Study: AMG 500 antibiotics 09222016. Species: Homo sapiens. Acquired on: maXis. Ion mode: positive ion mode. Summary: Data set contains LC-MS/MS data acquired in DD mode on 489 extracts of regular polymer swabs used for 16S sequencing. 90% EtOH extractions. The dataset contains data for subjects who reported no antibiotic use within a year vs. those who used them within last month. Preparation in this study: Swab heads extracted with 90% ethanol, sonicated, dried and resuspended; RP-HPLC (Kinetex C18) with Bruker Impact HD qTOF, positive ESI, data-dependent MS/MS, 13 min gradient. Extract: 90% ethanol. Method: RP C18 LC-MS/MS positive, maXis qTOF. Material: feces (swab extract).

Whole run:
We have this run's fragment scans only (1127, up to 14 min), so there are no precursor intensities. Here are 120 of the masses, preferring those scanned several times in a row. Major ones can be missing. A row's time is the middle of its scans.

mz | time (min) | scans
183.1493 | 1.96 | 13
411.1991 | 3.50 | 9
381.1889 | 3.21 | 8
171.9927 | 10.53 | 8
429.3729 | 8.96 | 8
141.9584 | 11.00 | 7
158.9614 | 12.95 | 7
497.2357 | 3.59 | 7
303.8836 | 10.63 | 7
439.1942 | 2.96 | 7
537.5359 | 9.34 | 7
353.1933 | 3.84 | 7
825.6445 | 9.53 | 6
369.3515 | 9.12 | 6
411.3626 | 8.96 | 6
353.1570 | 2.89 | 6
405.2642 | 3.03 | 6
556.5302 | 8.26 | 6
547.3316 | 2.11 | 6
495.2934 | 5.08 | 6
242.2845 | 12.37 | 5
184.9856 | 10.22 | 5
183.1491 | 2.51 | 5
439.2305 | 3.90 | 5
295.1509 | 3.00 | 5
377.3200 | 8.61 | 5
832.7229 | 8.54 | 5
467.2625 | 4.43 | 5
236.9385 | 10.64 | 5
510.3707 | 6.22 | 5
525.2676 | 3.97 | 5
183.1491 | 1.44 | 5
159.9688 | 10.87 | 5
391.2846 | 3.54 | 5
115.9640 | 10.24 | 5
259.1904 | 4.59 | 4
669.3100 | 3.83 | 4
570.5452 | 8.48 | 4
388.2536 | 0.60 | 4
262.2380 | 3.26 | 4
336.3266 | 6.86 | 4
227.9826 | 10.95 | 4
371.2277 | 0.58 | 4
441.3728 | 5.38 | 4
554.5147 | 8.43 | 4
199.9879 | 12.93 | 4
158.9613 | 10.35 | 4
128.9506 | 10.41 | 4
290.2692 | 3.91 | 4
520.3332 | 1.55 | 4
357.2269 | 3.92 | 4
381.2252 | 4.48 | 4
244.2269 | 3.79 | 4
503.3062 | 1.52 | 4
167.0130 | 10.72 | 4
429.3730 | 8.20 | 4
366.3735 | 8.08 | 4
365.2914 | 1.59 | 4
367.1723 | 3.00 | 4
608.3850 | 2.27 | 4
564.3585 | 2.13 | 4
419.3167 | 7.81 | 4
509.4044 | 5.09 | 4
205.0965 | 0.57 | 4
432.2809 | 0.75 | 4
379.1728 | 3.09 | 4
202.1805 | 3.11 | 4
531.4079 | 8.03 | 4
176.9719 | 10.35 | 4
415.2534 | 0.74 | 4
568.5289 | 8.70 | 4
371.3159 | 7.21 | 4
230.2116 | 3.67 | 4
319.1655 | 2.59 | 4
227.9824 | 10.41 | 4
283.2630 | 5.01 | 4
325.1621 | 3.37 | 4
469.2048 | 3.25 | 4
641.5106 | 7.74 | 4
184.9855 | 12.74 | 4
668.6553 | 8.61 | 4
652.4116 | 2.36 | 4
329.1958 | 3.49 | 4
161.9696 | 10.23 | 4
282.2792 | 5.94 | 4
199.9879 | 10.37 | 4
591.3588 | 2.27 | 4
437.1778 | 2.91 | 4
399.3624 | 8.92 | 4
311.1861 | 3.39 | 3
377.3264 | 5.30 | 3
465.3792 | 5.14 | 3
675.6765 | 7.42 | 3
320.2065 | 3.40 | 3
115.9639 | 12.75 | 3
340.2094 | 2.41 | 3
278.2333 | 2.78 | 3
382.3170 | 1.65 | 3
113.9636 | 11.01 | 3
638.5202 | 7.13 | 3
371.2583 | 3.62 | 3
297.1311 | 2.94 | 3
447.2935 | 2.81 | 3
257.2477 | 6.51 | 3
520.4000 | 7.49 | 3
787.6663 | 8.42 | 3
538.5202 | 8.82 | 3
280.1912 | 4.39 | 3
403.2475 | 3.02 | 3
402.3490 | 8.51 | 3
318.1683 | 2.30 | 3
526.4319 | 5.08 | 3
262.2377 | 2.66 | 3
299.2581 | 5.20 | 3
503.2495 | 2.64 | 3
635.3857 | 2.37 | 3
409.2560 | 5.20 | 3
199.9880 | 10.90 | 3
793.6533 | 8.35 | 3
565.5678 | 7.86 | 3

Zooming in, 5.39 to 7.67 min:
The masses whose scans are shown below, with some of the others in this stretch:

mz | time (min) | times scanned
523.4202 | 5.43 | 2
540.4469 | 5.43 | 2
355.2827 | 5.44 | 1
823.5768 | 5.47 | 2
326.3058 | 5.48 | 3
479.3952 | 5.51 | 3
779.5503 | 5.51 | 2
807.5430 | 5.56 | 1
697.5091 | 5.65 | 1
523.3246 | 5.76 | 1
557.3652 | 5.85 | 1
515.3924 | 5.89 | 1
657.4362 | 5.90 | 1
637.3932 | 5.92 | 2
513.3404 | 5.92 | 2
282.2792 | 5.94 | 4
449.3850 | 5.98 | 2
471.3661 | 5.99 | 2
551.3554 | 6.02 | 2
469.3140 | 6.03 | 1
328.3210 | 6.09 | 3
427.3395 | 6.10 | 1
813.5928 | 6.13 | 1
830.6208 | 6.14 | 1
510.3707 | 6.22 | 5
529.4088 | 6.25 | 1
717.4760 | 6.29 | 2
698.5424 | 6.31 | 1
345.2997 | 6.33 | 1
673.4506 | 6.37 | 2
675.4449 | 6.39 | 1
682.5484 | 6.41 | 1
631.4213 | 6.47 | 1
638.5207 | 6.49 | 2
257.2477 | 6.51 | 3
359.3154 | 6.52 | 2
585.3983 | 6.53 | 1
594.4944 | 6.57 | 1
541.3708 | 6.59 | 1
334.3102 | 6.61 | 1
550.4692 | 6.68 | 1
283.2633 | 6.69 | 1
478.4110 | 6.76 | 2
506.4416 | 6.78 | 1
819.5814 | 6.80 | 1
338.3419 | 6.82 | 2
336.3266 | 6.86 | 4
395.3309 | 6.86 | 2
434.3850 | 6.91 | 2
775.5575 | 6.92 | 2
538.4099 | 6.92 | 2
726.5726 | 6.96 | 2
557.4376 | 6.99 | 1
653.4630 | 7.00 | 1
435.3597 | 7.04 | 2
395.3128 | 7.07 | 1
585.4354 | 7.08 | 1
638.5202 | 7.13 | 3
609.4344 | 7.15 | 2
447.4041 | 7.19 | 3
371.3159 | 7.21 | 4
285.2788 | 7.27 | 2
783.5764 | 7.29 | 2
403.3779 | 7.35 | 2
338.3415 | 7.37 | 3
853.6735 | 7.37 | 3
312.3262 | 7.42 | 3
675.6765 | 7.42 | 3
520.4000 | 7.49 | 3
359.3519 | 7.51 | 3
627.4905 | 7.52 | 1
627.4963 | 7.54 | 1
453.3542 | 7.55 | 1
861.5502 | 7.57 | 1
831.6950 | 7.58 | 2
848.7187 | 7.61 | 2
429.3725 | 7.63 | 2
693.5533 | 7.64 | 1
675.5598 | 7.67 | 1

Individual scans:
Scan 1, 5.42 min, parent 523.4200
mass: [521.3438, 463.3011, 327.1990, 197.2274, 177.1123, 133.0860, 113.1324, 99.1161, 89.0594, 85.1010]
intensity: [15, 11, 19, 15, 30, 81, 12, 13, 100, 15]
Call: Ion C28H59O8+, likely [M+H]+ of C28H58O8; structure open. (p = 0.95). Likely class: Organooxygen compounds.
Chance of each structure for C28H58O8 [M+H]+: CCCCCCCCCCCCCCOCCOCCOCCOCCOCCOCCOCCO, p=37% | none of these, p=63%

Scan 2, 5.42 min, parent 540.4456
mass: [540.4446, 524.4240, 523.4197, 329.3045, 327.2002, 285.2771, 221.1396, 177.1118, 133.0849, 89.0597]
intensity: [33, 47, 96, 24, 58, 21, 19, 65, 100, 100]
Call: Appears at about the same time as scan 1, and together they fit one molecule, C28H58O8, as [M+H]+ there and [M+NH4]+ here. That would make the ion C28H62NO8+.
Chance of each structure for C28H58O8 [M+NH4]+: CCCCCCCCCCCCCCOCCOCCOCCOCCOCCOCCOCCO, p=52% | none of these, p=48%

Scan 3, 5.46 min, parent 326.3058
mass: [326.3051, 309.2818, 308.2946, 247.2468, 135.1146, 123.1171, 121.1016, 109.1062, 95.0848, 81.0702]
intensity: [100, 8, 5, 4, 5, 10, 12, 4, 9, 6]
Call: Neutral losses: H2O to 308.2946. Assigned product ions: 308.2946 C20H38NO+, 123.1171 C9H15+, 121.1016 C9H13+, 95.0848 C7H11+, 81.0702 C6H9+. The ion is C20H40NO2+.

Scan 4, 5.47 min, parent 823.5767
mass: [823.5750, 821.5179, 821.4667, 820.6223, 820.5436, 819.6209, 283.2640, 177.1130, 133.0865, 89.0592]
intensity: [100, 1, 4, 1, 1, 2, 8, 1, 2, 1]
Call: By mass alone: 133.0865 C6H13O3+, 89.0592 C4H9O2+.

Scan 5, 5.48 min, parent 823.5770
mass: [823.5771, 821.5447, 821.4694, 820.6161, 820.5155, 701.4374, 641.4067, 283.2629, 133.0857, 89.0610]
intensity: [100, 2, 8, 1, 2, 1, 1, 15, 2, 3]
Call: Tentative composition C43H83O14+. (p = 0.59).
Chance of each structure for C43H82O14 [M+H]+: C#CCOCCOCCOCCOCCOCCOCCOCCOCCOCCOCCOCCOCCOC(=O)CCCCCCCCCCCCCCC, p=14% | none of these, p=86%

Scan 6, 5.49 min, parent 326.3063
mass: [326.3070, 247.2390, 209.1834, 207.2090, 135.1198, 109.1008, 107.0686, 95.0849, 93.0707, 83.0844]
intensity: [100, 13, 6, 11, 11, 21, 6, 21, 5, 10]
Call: Assigned ions: 109.1008 C8H13+, 95.0849 C7H11+. The ion is C20H40NO2+.

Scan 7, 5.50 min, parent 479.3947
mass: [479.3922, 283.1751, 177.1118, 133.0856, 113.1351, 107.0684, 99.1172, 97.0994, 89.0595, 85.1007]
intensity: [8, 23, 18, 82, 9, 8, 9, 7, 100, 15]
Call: Ion C26H55O7+, likely [M+H]+ of C26H54O7; structure open. (p = 0.97). Likely class: Organooxygen compounds.
Chance of each structure for C26H54O7 [M+H]+: 3,6,9,12,15,18-Hexaoxadotriacontan-1-ol, CCCCCCCCCCCCCCOCCOCCOCCOCCOCCOCCO, p=47% | none of these, p=53%

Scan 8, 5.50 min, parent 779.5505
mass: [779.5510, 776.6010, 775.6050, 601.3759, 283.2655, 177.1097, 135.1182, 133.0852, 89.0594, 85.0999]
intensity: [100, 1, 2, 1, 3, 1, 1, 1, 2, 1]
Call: By mass alone: 89.0594 C4H9O2+.

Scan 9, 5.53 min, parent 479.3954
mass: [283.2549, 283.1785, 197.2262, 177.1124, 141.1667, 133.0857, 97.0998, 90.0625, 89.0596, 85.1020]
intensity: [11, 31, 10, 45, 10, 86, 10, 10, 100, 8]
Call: Ion C26H55O7+, likely [M+H]+ of C26H54O7; structure open. (p = 0.91). Likely class: Organooxygen compounds. A better scan would help confirm this.
Chance of each structure for C26H54O7 [M+H]+: 3,6,9,12,15,18-Hexaoxadotriacontan-1-ol, CCCCCCCCCCCCCCOCCOCCOCCOCCOCCOCCO, p=26% | CCCCCCCCCCCCC(C)OCCOCCOCCOCCOCCOCCO (in silico), p=4% | none of these, p=70%

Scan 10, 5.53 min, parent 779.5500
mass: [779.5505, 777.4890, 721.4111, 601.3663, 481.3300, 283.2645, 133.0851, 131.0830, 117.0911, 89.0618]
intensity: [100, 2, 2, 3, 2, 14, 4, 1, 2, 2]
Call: By mass alone: 117.0911 C6H13O2+.

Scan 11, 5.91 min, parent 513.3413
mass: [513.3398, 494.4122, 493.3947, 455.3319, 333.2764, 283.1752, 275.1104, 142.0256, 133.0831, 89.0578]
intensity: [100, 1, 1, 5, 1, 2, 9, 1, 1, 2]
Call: Neutral losses: C6H12O6 to 333.2764.

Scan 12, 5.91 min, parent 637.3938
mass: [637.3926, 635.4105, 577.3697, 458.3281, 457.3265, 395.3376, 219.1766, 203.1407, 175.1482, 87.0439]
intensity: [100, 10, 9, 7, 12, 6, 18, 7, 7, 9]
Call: Neutral losses: C2H4O2 to 577.3697. By mass alone: 87.0439 C4H7O2+.

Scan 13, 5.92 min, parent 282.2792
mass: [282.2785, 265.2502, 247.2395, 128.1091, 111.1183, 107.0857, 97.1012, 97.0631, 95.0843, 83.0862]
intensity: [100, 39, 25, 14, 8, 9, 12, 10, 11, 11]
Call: The ion is C18H36NO+.

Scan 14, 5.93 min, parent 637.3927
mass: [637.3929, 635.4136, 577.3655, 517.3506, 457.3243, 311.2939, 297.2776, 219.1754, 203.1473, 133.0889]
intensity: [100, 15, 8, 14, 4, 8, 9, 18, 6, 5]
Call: Not annotated.

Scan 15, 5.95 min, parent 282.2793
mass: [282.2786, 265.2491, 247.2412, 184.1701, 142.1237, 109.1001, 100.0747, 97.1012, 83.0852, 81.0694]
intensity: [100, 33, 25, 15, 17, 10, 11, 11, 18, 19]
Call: Neutral losses: H2O + NH3 to 247.2412. Peaks explained: 247.2412 C18H31+, 184.1701 C11H22NO+, 83.0852 C6H11+, 81.0694 C6H9+. The ion is C18H36NO+.

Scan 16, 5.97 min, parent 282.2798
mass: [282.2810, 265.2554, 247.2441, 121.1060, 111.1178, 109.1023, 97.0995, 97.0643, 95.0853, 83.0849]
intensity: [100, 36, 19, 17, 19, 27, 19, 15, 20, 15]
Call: By mass alone: 95.0853 C7H11+, 83.0849 C6H11+.

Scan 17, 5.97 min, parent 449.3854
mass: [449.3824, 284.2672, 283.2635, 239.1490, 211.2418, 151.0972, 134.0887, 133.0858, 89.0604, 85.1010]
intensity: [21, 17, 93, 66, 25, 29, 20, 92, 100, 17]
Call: Tentatively CCCCCCCCCCCCCCCOCCOCCOCCOCCOCCO or a related isomer (C25H52O6, [M+H]+). (p = 0.52). Likely class: Organooxygen compounds.
Chance of each structure for C25H52O6 [M+H]+: CCCCCCCCCCCCCCCOCCOCCOCCOCCOCCO, p=40% | none of these, p=60%

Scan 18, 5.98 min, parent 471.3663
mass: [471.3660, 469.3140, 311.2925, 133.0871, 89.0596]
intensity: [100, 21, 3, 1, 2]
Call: Elutes with scan 17, and the two masses fit one molecule, C25H52O6, as [M+H]+ there and [M+Na]+ here. That would make the ion C25H52NaO6+.

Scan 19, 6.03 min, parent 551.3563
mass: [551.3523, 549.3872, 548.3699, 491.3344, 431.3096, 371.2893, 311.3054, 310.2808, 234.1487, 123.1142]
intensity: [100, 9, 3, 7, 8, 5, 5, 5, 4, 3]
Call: Neutral losses: C2H4O2 to 491.3344.

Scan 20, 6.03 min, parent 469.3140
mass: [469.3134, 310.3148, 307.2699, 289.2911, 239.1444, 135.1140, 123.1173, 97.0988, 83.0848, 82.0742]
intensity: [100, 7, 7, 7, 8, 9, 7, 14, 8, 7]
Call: By mass alone: 123.1173 C9H15+, 83.0848 C6H11+.

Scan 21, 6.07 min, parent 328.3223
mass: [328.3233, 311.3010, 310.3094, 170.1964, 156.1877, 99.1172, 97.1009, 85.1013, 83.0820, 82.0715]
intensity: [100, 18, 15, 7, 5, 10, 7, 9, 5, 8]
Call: By mass alone: 99.1172 C7H15+, 97.1009 C7H13+, 85.1013 C6H13+.

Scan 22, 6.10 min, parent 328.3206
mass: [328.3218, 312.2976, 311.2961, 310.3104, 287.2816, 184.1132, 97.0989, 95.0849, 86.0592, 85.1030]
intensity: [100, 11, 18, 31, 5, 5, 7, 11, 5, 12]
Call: Neutral losses: H2O to 310.3104. Fragments: 310.3104 C20H40NO+, 95.0849 C7H11+, 86.0592 C4H8NO+. Likely NAE 18:0, CCCCCCCCCCCCCCCCCC(=O)NCCO or a close isomer (C20H41NO2, [M+H]+).

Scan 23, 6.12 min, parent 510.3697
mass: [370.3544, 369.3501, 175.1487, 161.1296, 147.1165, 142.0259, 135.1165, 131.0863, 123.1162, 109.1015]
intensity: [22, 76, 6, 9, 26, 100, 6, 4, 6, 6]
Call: Assigned product ions: 369.3501 C27H45+, 142.0259 C2H9NO4P+. [M+H]+ of C29H52NO4P; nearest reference P(=O)(O)(OCCN)OC1CCC2(C)C(=CCC3C2CCC2(C)C(C(C)CCCC(C)C)CCC32)C1, or a close isomer.

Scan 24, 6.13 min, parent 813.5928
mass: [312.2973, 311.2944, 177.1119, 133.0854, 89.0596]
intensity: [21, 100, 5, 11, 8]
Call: Tentatively CCCCCCCCCCCCCCCCCC(=O)OCCOCCOCCOCCOCCOCCOCCOCCOCCOCCOCCOCCO or a related isomer (C42H84O14, [M+H]+). (p = 0.68) Likely class: Fatty Acyls.

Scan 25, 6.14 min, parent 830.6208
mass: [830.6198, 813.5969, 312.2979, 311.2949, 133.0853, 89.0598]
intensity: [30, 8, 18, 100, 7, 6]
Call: Elutes with scan 24, and the two masses fit one molecule, C42H84O14, as [M+H]+ there and [M+NH4]+ here. Peaks explained: 813.5969 C42H85O14+, 311.2949 C20H39O2+. Tentatively CCCCCCCCCCCCCCCCCC(=O)OCCOCCOCCOCCOCCOCCOCCOCCOCCOCCOCCOCCO or a related isomer (C42H84O14, [M+NH4]+). (p = 0.50) Likely class: Fatty Acyls.

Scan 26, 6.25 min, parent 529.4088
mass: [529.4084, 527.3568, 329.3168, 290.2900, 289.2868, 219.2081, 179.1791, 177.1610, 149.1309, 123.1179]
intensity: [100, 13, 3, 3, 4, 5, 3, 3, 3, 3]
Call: Unknown.

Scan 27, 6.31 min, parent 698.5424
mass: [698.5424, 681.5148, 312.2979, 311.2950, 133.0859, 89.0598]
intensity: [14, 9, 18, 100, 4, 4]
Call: Fragments: 681.5148 C36H73O11+, 311.2950 C20H39O2+, 133.0859 C6H13O3+, 89.0598 C4H9O2+. Likely CCCCCCCCCCCCCCCCCC(=O)OCCOCCOCCOCCOCCOCCOCCOCCOCCO or a close isomer (C36H72O11, [M+NH4]+). (p = 0.70) Likely class: Fatty Acyls.

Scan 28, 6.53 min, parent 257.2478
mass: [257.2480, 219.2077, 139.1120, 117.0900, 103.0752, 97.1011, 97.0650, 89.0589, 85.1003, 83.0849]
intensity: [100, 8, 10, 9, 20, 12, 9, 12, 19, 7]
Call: Peaks explained: 139.1120 C9H15O+, 117.0900 C6H13O2+, 103.0752 C5H11O2+, 97.1011 C7H13+, 97.0650 C6H9O+, 85.1003 C6H13+. The ion is C16H33O2+. (p = 1.00) Likely class: Fatty Acyls.

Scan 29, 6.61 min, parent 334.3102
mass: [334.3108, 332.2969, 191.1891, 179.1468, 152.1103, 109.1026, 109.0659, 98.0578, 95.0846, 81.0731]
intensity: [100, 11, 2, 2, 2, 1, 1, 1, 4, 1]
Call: Tentative composition C22H40NO+.

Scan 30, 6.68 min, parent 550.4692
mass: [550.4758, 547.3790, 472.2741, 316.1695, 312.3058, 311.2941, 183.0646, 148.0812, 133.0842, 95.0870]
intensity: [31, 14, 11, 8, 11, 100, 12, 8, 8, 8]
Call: Tentative composition C30H64NO7+. A better scan would help confirm this. Some main peaks are unassigned, so the spectrum may be mixed.

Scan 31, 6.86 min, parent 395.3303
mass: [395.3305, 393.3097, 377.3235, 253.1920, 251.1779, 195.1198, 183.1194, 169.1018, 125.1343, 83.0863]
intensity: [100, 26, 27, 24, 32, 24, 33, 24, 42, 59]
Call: The ion is C28H43O+. A better scan would help confirm this. Some main peaks are unassigned, so the spectrum may be mixed.

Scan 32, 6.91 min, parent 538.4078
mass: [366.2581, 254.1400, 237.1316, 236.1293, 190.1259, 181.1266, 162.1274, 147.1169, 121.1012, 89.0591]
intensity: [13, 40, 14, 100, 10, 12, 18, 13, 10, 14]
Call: By mass alone: 162.1274 C11H16N+, 147.1169 C11H15+, 121.1012 C9H13+, 89.0591 C4H9O2+.

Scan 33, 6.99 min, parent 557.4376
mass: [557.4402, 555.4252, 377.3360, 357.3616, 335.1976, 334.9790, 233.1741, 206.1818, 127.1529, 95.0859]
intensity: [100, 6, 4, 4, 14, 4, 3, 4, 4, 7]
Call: By mass alone: 95.0859 C7H11+.

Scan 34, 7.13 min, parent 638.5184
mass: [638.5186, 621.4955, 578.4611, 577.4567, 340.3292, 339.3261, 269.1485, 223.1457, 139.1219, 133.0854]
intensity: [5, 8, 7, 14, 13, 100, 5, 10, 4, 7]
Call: Ion C34H72NO9+, likely [M+NH4]+ of C34H68O9; structure open. (p = 0.92).
Chance of each structure for C34H68O9 [M+NH4]+: CCCCCCCCCCCCCCCCCCCC(=O)OCCOCCOCCOCCOCCOCCOCCO (in silico), p=18% | CCCCCCCCC=CCCCCCCCCOCCOCCOCCOCCOCCOCCOCCOCCO, p=7% | none of these, p=75%

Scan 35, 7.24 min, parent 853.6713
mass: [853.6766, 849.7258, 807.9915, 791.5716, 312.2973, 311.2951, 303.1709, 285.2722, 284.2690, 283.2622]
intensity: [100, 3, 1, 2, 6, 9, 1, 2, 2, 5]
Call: Tentative composition C48H94NaO10+. Another ion of the same compound would help confirm this.

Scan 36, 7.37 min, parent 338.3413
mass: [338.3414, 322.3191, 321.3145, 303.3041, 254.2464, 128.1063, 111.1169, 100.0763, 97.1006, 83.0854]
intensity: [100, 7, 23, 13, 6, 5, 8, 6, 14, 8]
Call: C22H43NO, seen as [M+H]+: FA 22:1 amide. Compound class: fatty acid amide.

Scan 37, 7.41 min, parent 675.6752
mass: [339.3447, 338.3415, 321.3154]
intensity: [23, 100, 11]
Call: Comes out with scan 36, and the two masses fit one molecule, C22H43NO, as [M+H]+ there and [2M+H]+ here. That would make the ion C44H87N2O2+.

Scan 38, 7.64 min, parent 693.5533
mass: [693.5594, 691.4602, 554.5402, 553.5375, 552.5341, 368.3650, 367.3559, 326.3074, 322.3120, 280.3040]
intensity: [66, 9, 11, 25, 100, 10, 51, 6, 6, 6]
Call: Neutral losses: C2H8NO4P to 552.5341.

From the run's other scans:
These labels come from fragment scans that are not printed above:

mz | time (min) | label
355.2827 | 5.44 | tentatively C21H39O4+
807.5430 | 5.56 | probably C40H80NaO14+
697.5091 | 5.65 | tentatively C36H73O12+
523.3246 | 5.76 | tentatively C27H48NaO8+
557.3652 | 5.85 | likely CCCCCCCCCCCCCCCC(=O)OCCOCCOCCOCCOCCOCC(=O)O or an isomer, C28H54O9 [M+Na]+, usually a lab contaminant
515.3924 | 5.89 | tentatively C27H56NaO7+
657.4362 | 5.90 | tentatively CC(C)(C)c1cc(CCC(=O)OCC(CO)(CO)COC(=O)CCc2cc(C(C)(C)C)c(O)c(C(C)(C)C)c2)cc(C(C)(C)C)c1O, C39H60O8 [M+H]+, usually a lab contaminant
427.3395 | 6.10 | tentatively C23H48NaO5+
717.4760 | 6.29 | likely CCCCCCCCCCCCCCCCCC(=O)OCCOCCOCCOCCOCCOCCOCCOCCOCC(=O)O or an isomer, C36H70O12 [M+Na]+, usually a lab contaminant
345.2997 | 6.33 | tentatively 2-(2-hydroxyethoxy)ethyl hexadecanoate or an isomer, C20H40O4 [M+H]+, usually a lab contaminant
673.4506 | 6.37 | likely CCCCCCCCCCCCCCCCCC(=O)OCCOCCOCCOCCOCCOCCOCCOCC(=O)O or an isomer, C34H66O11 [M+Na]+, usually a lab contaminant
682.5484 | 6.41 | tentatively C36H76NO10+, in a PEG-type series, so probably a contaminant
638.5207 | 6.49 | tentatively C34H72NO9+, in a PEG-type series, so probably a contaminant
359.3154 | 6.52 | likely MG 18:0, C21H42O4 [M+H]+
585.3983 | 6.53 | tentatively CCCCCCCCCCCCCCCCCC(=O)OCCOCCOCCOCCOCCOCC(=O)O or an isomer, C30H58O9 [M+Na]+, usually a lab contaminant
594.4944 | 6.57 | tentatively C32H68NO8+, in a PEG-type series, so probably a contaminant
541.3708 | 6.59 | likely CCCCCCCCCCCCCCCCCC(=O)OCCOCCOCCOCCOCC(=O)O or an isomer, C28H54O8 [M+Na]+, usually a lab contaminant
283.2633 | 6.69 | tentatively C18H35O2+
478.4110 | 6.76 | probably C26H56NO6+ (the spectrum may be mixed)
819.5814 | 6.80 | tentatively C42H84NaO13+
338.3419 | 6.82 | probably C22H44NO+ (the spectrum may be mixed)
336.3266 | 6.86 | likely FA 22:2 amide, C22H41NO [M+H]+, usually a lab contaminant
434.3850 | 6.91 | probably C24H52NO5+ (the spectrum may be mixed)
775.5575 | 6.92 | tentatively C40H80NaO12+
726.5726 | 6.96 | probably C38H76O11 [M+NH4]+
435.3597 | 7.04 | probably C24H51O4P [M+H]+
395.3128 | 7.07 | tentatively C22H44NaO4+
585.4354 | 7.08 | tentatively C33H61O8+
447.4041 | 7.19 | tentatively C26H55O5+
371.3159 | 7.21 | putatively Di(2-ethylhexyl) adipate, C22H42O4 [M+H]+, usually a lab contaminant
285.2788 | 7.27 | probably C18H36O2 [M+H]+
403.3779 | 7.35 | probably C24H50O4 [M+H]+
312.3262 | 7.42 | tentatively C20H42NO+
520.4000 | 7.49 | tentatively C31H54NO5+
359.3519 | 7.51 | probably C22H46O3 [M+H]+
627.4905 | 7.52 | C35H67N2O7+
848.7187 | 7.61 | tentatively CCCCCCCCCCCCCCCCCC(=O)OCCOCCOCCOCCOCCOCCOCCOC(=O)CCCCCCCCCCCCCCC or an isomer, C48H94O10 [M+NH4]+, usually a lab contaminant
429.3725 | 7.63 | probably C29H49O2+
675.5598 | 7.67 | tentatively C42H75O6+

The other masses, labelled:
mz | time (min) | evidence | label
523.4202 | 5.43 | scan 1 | probably C28H58O8 [M+H]+, in a PEG-type series, so probably a contaminant
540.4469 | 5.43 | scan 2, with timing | probably [M+NH4]+ of the molecule that gives 523.4202 (C28H58O8), in a PEG-type series, so probably a contaminant
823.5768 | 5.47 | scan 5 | tentatively C43H83O14+
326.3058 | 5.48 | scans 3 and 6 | probably C20H40NO2+
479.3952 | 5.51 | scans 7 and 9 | probably C26H54O7 [M+H]+, in a PEG-type series, so probably a contaminant
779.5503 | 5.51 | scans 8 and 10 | not assigned
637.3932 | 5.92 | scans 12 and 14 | not assigned
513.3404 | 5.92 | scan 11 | not assigned
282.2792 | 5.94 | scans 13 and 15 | probably C18H36NO+
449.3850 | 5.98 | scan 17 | tentatively CCCCCCCCCCCCCCCOCCOCCOCCOCCOCCO or an isomer, C25H52O6 [M+H]+, usually a lab contaminant
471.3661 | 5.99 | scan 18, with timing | probably [M+Na]+ of the molecule that gives 449.3850 (tentatively CCCCCCCCCCCCCCCOCCOCCOCCOCCOCCO or an isomer), usually a lab contaminant
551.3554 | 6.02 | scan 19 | not assigned
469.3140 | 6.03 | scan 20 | not assigned
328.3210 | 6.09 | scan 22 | likely NAE 18:0 or an isomer, C20H41NO2 [M+H]+
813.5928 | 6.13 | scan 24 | tentatively CCCCCCCCCCCCCCCCCC(=O)OCCOCCOCCOCCOCCOCCOCCOCCOCCOCCOCCOCCO or an isomer, C42H84O14 [M+H]+, usually a lab contaminant
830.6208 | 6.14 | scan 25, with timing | probably [M+NH4]+ of the molecule that gives 813.5928 (C42H84O14), usually a lab contaminant
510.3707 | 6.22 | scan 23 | tentatively CC(C)CCCC(C)C1CCC2C3CC=C4CC(OP(=O)(O)OCCN)CCC4(C)C3CCC12C or an isomer, C29H52NO4P [M+H]+
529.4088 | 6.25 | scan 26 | not assigned
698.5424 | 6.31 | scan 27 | likely CCCCCCCCCCCCCCCCCC(=O)OCCOCCOCCOCCOCCOCCOCCOCCOCCO or an isomer, C36H72O11 [M+NH4]+, usually a lab contaminant
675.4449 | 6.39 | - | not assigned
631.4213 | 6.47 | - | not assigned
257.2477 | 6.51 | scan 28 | C16H33O2+
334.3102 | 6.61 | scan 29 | tentatively C22H40NO+
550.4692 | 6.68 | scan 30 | tentatively C30H64NO7+ (the spectrum may be mixed), in a PEG-type series, so probably a contaminant
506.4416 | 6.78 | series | probably a PEG-type polymer or detergent, in a series 44.026 Da apart in neutral mass
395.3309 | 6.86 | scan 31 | probably C28H43O+ (the spectrum may be mixed)
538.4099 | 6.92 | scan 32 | not assigned
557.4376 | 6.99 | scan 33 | not assigned
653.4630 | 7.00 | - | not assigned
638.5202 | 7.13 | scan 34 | probably C34H68O9 [M+NH4]+
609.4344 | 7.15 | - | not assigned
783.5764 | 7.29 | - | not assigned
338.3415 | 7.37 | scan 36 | putatively FA 22:1 amide, C22H43NO [M+H]+, usually a lab contaminant
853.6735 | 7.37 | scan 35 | tentatively C48H94NaO10+
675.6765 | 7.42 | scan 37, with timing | probably [2M+H]+ of the molecule that gives 338.3415 (putatively FA 22:1 amide), usually a lab contaminant
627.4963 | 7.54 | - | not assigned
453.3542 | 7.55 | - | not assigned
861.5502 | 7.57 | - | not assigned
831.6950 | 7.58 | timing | probably [M+H]+ of the molecule that gives 848.7187 (C48H94O10), usually a lab contaminant
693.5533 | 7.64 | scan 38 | not assigned

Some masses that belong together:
- At 5.43 min, 2 masses probably come from one molecule, C28H58O8, in a PEG-type series, so probably a contaminant: 523.4202 [M+H]+ and 540.4469 [M+NH4]+.
- At 5.98 min, 2 masses probably come from one molecule, tentatively CCCCCCCCCCCCCCCOCCOCCOCCOCCOCCO or an isomer (C25H52O6), usually a lab contaminant: 449.3850 [M+H]+ and 471.3661 [M+Na]+.
- At 6.13 min, 2 masses probably come from one molecule, tentatively CCCCCCCCCCCCCCCCCC(=O)OCCOCCOCCOCCOCCOCCOCCOCCOCCOCCOCCOCCO or an isomer (C42H84O14), usually a lab contaminant: 813.5928 [M+H]+ and 830.6208 [M+NH4]+.
- At 7.37 min, 2 masses probably come from one molecule, putatively FA 22:1 amide (C22H43NO), usually a lab contaminant: 338.3415 [M+H]+ and 675.6765 [2M+H]+.
- At 7.61 min, 2 masses probably come from one molecule, tentatively CCCCCCCCCCCCCCCCCC(=O)OCCOCCOCCOCCOCCOCCOCCOC(=O)CCCCCCCCCCCCCCC or an isomer (C48H94O10), usually a lab contaminant: 848.7187 [M+NH4]+ and 831.6950 [M+H]+.